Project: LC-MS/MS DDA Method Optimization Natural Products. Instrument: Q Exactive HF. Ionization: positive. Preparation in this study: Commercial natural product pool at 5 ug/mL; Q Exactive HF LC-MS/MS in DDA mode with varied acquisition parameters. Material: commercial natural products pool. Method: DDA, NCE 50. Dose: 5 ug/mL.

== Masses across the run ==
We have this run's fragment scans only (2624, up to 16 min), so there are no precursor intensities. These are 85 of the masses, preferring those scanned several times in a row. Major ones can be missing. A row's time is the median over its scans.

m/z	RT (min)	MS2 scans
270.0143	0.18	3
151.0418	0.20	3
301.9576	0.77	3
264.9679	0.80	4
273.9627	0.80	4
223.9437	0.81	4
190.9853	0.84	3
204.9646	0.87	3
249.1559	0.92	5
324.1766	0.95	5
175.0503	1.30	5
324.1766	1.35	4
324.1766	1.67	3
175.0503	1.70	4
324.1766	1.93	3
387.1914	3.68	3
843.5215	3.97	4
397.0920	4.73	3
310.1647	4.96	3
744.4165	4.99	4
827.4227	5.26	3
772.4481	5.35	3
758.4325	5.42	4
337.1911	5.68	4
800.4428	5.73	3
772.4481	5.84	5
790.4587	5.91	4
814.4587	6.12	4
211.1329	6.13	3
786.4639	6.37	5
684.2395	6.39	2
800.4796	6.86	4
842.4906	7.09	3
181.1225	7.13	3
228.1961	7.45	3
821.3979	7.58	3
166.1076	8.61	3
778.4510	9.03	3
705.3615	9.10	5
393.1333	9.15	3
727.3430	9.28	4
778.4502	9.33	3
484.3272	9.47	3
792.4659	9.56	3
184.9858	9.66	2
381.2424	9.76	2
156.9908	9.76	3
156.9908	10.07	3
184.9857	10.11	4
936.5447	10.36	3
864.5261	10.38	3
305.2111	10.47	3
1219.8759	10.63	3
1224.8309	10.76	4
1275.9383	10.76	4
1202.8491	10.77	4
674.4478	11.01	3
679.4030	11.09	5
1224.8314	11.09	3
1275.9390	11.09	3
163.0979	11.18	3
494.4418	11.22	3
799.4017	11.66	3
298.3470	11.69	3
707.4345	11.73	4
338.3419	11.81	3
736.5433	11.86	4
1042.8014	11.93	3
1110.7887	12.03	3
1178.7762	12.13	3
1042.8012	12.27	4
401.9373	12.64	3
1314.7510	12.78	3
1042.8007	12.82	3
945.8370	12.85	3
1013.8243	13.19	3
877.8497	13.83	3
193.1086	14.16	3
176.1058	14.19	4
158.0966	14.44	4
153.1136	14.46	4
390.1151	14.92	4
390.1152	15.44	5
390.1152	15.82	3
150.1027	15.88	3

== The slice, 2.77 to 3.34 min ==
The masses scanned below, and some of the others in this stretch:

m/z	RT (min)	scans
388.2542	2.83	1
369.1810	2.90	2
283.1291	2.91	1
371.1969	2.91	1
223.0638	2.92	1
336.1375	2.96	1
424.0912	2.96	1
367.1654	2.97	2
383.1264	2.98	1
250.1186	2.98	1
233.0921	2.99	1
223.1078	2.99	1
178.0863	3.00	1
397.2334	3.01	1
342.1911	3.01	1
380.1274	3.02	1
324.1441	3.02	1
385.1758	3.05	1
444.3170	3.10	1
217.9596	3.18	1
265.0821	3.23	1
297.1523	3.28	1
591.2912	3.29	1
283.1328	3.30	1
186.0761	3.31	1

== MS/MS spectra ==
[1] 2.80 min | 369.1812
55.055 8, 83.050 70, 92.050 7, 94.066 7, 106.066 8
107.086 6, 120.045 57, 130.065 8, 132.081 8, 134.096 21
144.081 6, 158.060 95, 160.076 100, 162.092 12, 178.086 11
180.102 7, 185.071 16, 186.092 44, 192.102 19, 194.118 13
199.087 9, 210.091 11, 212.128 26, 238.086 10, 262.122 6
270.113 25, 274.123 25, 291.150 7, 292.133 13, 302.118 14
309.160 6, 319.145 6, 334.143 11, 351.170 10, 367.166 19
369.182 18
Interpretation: Likely formula C21H24N2O4 ([M+H]+, ion C21H25N2O4+).
Candidates for C21H24N2O4 [M+H]+, with the chance of each:
- COC(=O)C1C(O)CCC2CN3Cc4c([nH]c5ccccc5c4=O)C3CC21: 0.35
- COC(=O)C1=COC(C)C2CN3CCC4(Nc5ccccc5C4=O)C3CC12: 0.04
- not listed: 0.61
Peak assignments:
- 55.055 = C4H7+
- 83.050 = C5H7O+
- 92.050 = C6H6N+
- 94.066 = C6H8N+
- 106.066 = C7H8N+
- 107.086 = C8H11+
- 120.045 = C7H6NO+
- 130.065 = C9H8N+
- 132.081 = C9H10N+
- 134.096 = C9H12N+
- 144.081 = C10H10N+
- 158.060 = C10H8NO+
- 160.076 = C10H10NO+
- 162.092 = C10H12NO+
- 178.086 = C10H12NO2+
- 180.102 = C10H14NO2+
- 185.071 = C11H9N2O+
- 186.092 = C12H12NO+
- 192.102 = C11H14NO2+
- 194.118 = C11H16NO2+
- 199.087 = C12H11N2O+
- 210.091 = C14H12NO+
- 212.128 = C11H18NO3+
- 238.086 = C15H12NO2+
- 262.122 = C18H16NO+
- 270.113 = C16H16NO3+ (loss of C5H9NO)
- 274.123 = C19H16NO+
- 291.150 = C19H19N2O+ (loss of C2H6O3)
- 302.118 = C20H16NO2+
- 309.160 = C19H21N2O2+ (loss of C2H4O2)
- 319.145 = C20H19N2O2+
- 351.170 = C21H23N2O3+ (loss of H2O)
- 369.182 = C21H25N2O4+ precursor

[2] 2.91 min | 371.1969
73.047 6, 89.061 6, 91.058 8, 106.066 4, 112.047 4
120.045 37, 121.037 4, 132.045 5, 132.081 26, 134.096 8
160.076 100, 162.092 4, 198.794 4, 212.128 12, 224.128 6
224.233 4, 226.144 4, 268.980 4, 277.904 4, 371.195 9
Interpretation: Likely formula C21H26N2O4 ([M+H]+, ion C21H27N2O4+).
Candidates for C21H26N2O4 [M+H]+, with the chance of each:
- COC(=O)C1C(O)CCC2CN3CCC4(O)C(=Nc5ccccc54)C3CC21: 0.17
- COC(=O)C1C(O)CCC2CN3CCC4(Nc5ccccc5C4=O)C3CC21: 0.11
- CCC1CN2CCC3(O)C(=Nc4ccccc43)C2CC1C(=COC)C(=O)O: 0.06
- COC(=O)C1C(O)CCC2CN3CCc4c(n(O)c5ccccc45)C3CC21: 0.03
- not listed: 0.63
Peak assignments:
- 106.066 = C7H8N+
- 120.045 = C7H6NO+
- 132.045 = C8H6NO+
- 132.081 = C9H10N+
- 134.096 = C9H12N+
- 160.076 = C10H10NO+
- 162.092 = C10H12NO+
- 212.128 = C11H18NO3+
- 224.128 = C12H18NO3+
- 226.144 = C12H20NO3+
- 371.195 = C21H27N2O4+ precursor

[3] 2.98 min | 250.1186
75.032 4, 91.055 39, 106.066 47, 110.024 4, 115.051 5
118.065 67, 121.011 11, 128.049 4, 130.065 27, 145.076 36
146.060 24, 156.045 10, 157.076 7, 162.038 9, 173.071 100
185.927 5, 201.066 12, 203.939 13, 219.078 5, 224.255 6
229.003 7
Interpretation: Ion formula C12H16N3O3+; adduct and structure open.
Peak assignments:
- 91.055 = C7H7+
- 106.066 = C7H8N+
- 110.024 = C5H4NO2+
- 115.051 = C4H7N2O2+
- 118.065 = C8H8N+
- 130.065 = C9H8N+
- 145.076 = C9H9N2+
- 146.060 = C9H8NO+
- 156.045 = C10H6NO+
- 157.076 = C10H9N2+ (loss of C2H7NO3)
- 173.071 = C10H9N2O+ (loss of C2H7NO2)
- 201.066 = C11H9N2O2+

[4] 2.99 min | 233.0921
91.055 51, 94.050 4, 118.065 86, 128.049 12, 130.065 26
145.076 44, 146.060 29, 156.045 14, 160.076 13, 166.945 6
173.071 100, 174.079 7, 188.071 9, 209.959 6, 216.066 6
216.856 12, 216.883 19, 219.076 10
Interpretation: Ion formula C12H13N2O3+; adduct and structure open.
Peak assignments:
- 91.055 = C7H7+
- 94.050 = C2H8NO3+
- 118.065 = C8H8N+
- 128.049 = C9H6N+
- 130.065 = C9H8N+
- 145.076 = C9H9N2+ (loss of C3H4O3)
- 146.060 = C9H8NO+ (loss of C3H5NO2)
- 156.045 = C10H6NO+ (loss of C2H7NO2)
- 160.076 = C10H10NO+ (loss of C2H3NO2)
- 173.071 = C10H9N2O+ (loss of C2H4O2)
- 188.071 = C11H10NO2+ (loss of CH3NO)
- 216.066 = C12H10NO3+ (loss of NH3)
- 219.076 = C11H11N2O3+ (loss of CH2)

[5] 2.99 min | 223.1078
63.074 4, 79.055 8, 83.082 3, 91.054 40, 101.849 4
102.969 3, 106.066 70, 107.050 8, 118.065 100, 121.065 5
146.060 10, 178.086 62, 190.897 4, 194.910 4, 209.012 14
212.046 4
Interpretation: Likely formula C11H14N2O3 ([M+H]+, ion C11H15N2O3+). Class: Carboxylic acids and derivatives.
Peak assignments:
- 79.055 = C6H7+
- 91.054 = C7H7+
- 106.066 = C7H8N+
- 107.050 = C7H7O+
- 118.065 = C8H8N+
- 121.065 = C8H9O+
- 146.060 = C9H8NO+ (loss of C2H7NO2)
- 178.086 = C10H12NO2+ (loss of CH3NO)

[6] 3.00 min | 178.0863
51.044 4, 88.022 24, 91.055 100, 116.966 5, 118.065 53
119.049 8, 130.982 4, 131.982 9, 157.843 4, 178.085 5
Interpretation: Ion formula C10H12NO2+; adduct and structure open.
Peak assignments:
- 91.055 = C7H7+ (loss of C3H5NO2)
- 118.065 = C8H8N+ (loss of C2H4O2)
- 119.049 = C8H7O+ (loss of C2H5NO)
- 178.085 = C10H12NO2+ precursor

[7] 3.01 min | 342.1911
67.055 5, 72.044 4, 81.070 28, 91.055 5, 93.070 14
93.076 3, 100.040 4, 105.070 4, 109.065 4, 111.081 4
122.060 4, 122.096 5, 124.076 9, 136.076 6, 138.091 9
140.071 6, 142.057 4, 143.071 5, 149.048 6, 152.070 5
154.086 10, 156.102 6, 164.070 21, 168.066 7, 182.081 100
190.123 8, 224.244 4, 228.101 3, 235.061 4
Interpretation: Likely formula C17H27NO6 ([M+H]+, ion C17H28NO6+).
Peak assignments:
- 67.055 = C5H7+
- 81.070 = C6H9+
- 91.055 = C7H7+
- 93.070 = C7H9+
- 100.040 = C4H6NO2+
- 122.096 = C8H12N+
- 124.076 = C7H10NO+
- 136.076 = C8H10NO+
- 138.091 = C8H12NO+
- 140.071 = C7H10NO2+
- 143.071 = C7H11O3+
- 152.070 = C8H10NO2+
- 154.086 = C8H12NO2+
- 156.102 = C8H14NO2+
- 164.070 = C9H10NO2+
- 168.066 = C8H10NO3+
- 182.081 = C9H12NO3+
- 190.123 = C12H16NO+

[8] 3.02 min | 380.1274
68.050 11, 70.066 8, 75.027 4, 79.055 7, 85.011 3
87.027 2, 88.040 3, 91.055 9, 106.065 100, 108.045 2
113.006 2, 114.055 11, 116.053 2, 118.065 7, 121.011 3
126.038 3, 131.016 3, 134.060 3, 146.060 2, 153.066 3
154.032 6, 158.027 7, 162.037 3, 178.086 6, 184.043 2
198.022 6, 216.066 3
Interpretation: Likely formula C17H21N3O5S ([M+H]+, ion C17H22N3O5S+).
Candidates for C17H21N3O5S [M+H]+, with the chance of each:
- COC(=O)C(NC(=O)C(N)c1ccccc1)C1NC(C(=O)O)=C(C)CS1 (in silico): 0.07
- COC1(NC(=O)C(N)c2ccccc2)C(=O)N2C(C(=O)O)C(C)(C)SC21: 0.06
- not listed: 0.87
Peak assignments:
- 68.050 = C4H6N+
- 70.066 = C4H8N+
- 79.055 = C6H7+
- 91.055 = C7H7+
- 106.065 = C7H8N+
- 114.055 = C5H8NO2+
- 118.065 = C8H8N+
- 154.032 = C7H8NOS+
- 158.027 = C6H8NO2S+
- 178.086 = C10H12NO2+
- 198.022 = C8H8NO3S+

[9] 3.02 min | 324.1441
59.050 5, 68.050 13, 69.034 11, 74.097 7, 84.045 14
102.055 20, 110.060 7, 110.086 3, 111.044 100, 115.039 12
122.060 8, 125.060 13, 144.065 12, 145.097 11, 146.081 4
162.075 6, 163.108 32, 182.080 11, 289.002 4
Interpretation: Ion formula probably C16H22NO6+.
Peak assignments:
- 59.050 = C3H7O+
- 68.050 = C4H6N+
- 69.034 = C4H5O+
- 74.097 = C4H12N+
- 84.045 = C4H6NO+
- 102.055 = C4H8NO2+
- 110.060 = C6H8NO+
- 111.044 = C6H7O2+
- 115.039 = C5H7O3+
- 122.060 = C7H8NO+
- 125.060 = C7H9O2+
- 144.065 = C6H10NO3+
- 146.081 = C6H12NO3+

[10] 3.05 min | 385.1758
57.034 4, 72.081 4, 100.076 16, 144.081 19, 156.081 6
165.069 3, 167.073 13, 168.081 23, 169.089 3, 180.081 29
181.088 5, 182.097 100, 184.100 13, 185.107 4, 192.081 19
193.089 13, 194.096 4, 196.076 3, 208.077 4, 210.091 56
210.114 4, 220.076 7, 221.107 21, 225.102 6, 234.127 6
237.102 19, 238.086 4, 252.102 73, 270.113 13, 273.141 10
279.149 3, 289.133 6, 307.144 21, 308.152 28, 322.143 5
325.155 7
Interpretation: Ion formula C21H25N2O5+; adduct and structure open.
Peak assignments:
- 72.081 = C4H10N+
- 100.076 = C5H10NO+
- 144.081 = C10H10N+
- 156.081 = C11H10N+
- 167.073 = C12H9N+•
- 168.081 = C12H10N+
- 180.081 = C13H10N+
- 182.097 = C13H12N+
- 185.107 = C12H13N2+
- 192.081 = C14H10N+
- 193.089 = C14H11N+•
- 208.077 = C14H10NO+
- 210.091 = C14H12NO+
- 220.076 = C15H10NO+
- 221.107 = C15H13N2+
- 225.102 = C14H13N2O+
- 237.102 = C15H13N2O+
- 252.102 = C16H14NO2+
- 270.113 = C16H16NO3+
- 289.133 = C19H17N2O+
- 307.144 = C19H19N2O2+ (loss of C2H6O3)
- 308.152 = C19H20N2O2+•
- 325.155 = C19H21N2O3+ (loss of C2H4O2)

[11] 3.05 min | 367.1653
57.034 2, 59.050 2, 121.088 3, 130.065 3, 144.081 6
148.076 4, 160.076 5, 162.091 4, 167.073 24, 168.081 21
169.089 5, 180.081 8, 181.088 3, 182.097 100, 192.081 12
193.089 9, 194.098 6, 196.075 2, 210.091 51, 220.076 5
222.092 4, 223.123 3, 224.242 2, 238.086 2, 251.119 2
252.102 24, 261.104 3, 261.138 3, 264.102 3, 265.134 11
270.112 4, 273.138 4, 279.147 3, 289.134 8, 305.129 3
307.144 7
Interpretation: Likely formula C21H22N2O4 ([M+H]+, ion C21H23N2O4+).
Peak assignments:
- 144.081 = C10H10N+
- 148.076 = C9H10NO+
- 160.076 = C10H10NO+
- 162.091 = C10H12NO+
- 167.073 = C12H9N+•
- 168.081 = C12H10N+
- 180.081 = C13H10N+
- 182.097 = C13H12N+
- 192.081 = C14H10N+
- 194.098 = C14H12N+
- 210.091 = C14H12NO+
- 220.076 = C15H10NO+
- 252.102 = C16H14NO2+
- 265.134 = C17H17N2O+
- 289.134 = C19H17N2O+ (loss of C2H6O3)

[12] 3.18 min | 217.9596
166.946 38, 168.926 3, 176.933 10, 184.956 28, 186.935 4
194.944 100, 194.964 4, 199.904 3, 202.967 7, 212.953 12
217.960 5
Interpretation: Likely inorganic or metal-containing ion.

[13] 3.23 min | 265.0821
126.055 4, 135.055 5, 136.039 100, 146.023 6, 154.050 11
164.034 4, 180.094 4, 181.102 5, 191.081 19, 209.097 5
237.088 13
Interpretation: Ion formula C12H13N2O5+; adduct and structure open.
Candidates, with the chance of each:
- CC1OC(=O)C1NC(=O)c1cccc(NC=O)c1O as [M+H]+ (in silico): 0.07
- Streptomyceamide B, CC1OC(=O)c2cccc(NC=O)c2OC(=O)C1N as [M+H]+: 0.07
- N-(3-formamido-2-hydroxybenzoyl)-l-threonine, CC(O)C(NC(=O)c1cccc(NC=O)c1O)C(=O)O as [M+H-H2O]+: 0.06
- CC1OC(c2cccc(NC=O)c2O)=NC1C(=O)O as [M+H]+ (in silico): 0.06
- not listed: 0.74
Peak assignments:
- 135.055 = C7H7N2O+
- 136.039 = C7H6NO2+
- 154.050 = C7H8NO3+
- 164.034 = C8H6NO3+
- 191.081 = C10H11N2O2+ (loss of C2H2O3)
- 237.088 = C11H13N2O4+ (loss of CO)

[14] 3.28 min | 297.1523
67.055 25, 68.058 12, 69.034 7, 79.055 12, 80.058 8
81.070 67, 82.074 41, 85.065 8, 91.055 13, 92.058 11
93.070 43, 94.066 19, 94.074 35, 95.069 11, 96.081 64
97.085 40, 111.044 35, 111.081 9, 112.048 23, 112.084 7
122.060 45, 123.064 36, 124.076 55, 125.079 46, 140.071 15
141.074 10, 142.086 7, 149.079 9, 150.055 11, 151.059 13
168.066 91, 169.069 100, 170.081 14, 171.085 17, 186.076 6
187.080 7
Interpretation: Likely formula C15H21NO5 ([M+H]+, ion C15H22NO5+). The selected precursor is its M+1 isotope peak.

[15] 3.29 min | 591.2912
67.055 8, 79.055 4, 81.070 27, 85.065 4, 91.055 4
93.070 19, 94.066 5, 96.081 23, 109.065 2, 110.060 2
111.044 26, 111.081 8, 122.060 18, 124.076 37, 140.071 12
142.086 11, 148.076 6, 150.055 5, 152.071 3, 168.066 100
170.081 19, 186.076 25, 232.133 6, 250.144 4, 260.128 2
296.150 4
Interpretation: Ion formula C30H43N2O10+; adduct and structure open.
Peak assignments:
- 67.055 = C5H7+
- 81.070 = C6H9+
- 93.070 = C7H9+
- 94.066 = C6H8N+
- 96.081 = C6H10N+
- 111.044 = C6H7O2+
- 111.081 = C7H11O+
- 122.060 = C7H8NO+
- 124.076 = C7H10NO+
- 140.071 = C7H10NO2+
- 142.086 = C7H12NO2+
- 148.076 = C9H10NO+
- 150.055 = C8H8NO2+
- 168.066 = C8H10NO3+
- 170.081 = C8H12NO3+
- 186.076 = C8H12NO4+
- 232.133 = C14H18NO2+
- 250.144 = C14H20NO3+
- 296.150 = C15H22NO5+

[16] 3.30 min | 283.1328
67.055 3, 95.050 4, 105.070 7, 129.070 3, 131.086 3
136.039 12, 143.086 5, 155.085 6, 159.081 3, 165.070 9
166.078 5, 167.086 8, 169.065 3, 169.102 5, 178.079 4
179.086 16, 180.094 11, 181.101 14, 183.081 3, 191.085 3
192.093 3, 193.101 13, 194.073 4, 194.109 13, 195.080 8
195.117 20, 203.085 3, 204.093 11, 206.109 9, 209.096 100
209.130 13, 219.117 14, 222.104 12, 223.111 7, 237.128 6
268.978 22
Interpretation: Ion formula C18H19O3+; adduct and structure open.
Peak assignments:
- 105.070 = C8H9+
- 143.086 = C11H11+
- 155.085 = C12H11+
- 165.070 = C13H9+
- 167.086 = C13H11+
- 169.102 = C13H13+
- 179.086 = C14H11+
- 180.094 = C14H12+•
- 181.101 = C14H13+
- 193.101 = C15H13+ (loss of C3H6O3)
- 194.109 = C15H14+•
- 195.080 = C14H11O+ (loss of C4H8O2)
- 195.117 = C15H15+ (loss of C3H4O3)
- 204.093 = C16H12+•
- 209.096 = C15H13O+ (loss of C3H6O2)
- 219.117 = C17H15+ (loss of CH2O2 + H2O)
- 222.104 = C16H14O+•
- 223.111 = C16H15O+ (loss of C2H4O2)
- 237.128 = C17H17O+ (loss of CH2O2)

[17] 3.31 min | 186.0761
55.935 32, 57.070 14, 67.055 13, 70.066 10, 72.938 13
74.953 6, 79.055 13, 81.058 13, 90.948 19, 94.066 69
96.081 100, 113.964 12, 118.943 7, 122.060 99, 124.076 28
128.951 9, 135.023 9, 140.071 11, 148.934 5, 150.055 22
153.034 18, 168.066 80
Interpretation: Likely formula C8H11NO4 ([M+H]+, ion C8H12NO4+).
Peak assignments:
- 57.070 = C4H9+
- 67.055 = C5H7+
- 70.066 = C4H8N+
- 79.055 = C6H7+
- 94.066 = C6H8N+ (loss of C2H4O4)
- 96.081 = C6H10N+ (loss of C2H2O4)
- 122.060 = C7H8NO+ (loss of CH2O2 + H2O)
- 124.076 = C7H10NO+ (loss of CH2O3)
- 140.071 = C7H10NO2+ (loss of CH2O2)
- 150.055 = C8H8NO2+ (loss of 2 H2O)
- 168.066 = C8H10NO3+ (loss of H2O)

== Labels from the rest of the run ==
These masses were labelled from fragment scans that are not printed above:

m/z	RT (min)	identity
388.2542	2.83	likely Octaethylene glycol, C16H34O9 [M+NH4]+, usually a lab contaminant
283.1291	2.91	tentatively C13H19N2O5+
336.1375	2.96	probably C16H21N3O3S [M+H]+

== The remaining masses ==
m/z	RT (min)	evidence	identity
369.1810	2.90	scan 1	probably C21H24N2O4 [M+H]+
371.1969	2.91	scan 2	probably C21H26N2O4 [M+H]+
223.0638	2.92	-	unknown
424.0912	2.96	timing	probably [M+2Na-H]+ of the molecule that gives 380.1274 (C17H21N3O5S)
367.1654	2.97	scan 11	probably C21H22N2O4 [M+H]+
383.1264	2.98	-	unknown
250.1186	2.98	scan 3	C12H16N3O3+
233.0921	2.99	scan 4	C12H13N2O3+
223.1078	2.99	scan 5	probably C11H14N2O3 [M+H]+
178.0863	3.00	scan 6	C10H12NO2+
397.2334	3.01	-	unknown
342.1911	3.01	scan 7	probably C17H27NO6 [M+H]+
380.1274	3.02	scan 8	probably C17H21N3O5S [M+H]+
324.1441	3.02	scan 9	tentatively C16H22NO6+
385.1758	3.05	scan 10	C21H25N2O5+
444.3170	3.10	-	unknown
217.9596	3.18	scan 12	probably an inorganic or metal-containing ion
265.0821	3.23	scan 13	C12H13N2O5+
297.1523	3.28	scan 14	perhaps an isotope peak of C15H22NO5+
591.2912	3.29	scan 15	C30H43N2O10+
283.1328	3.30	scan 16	C18H19O3+
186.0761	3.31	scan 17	probably C8H11NO4 [M+H]+

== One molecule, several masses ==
- At 3.02 min, 2 masses probably come from one molecule, C17H21N3O5S: 380.1274 [M+H]+ and 424.0912 [M+2Na-H]+.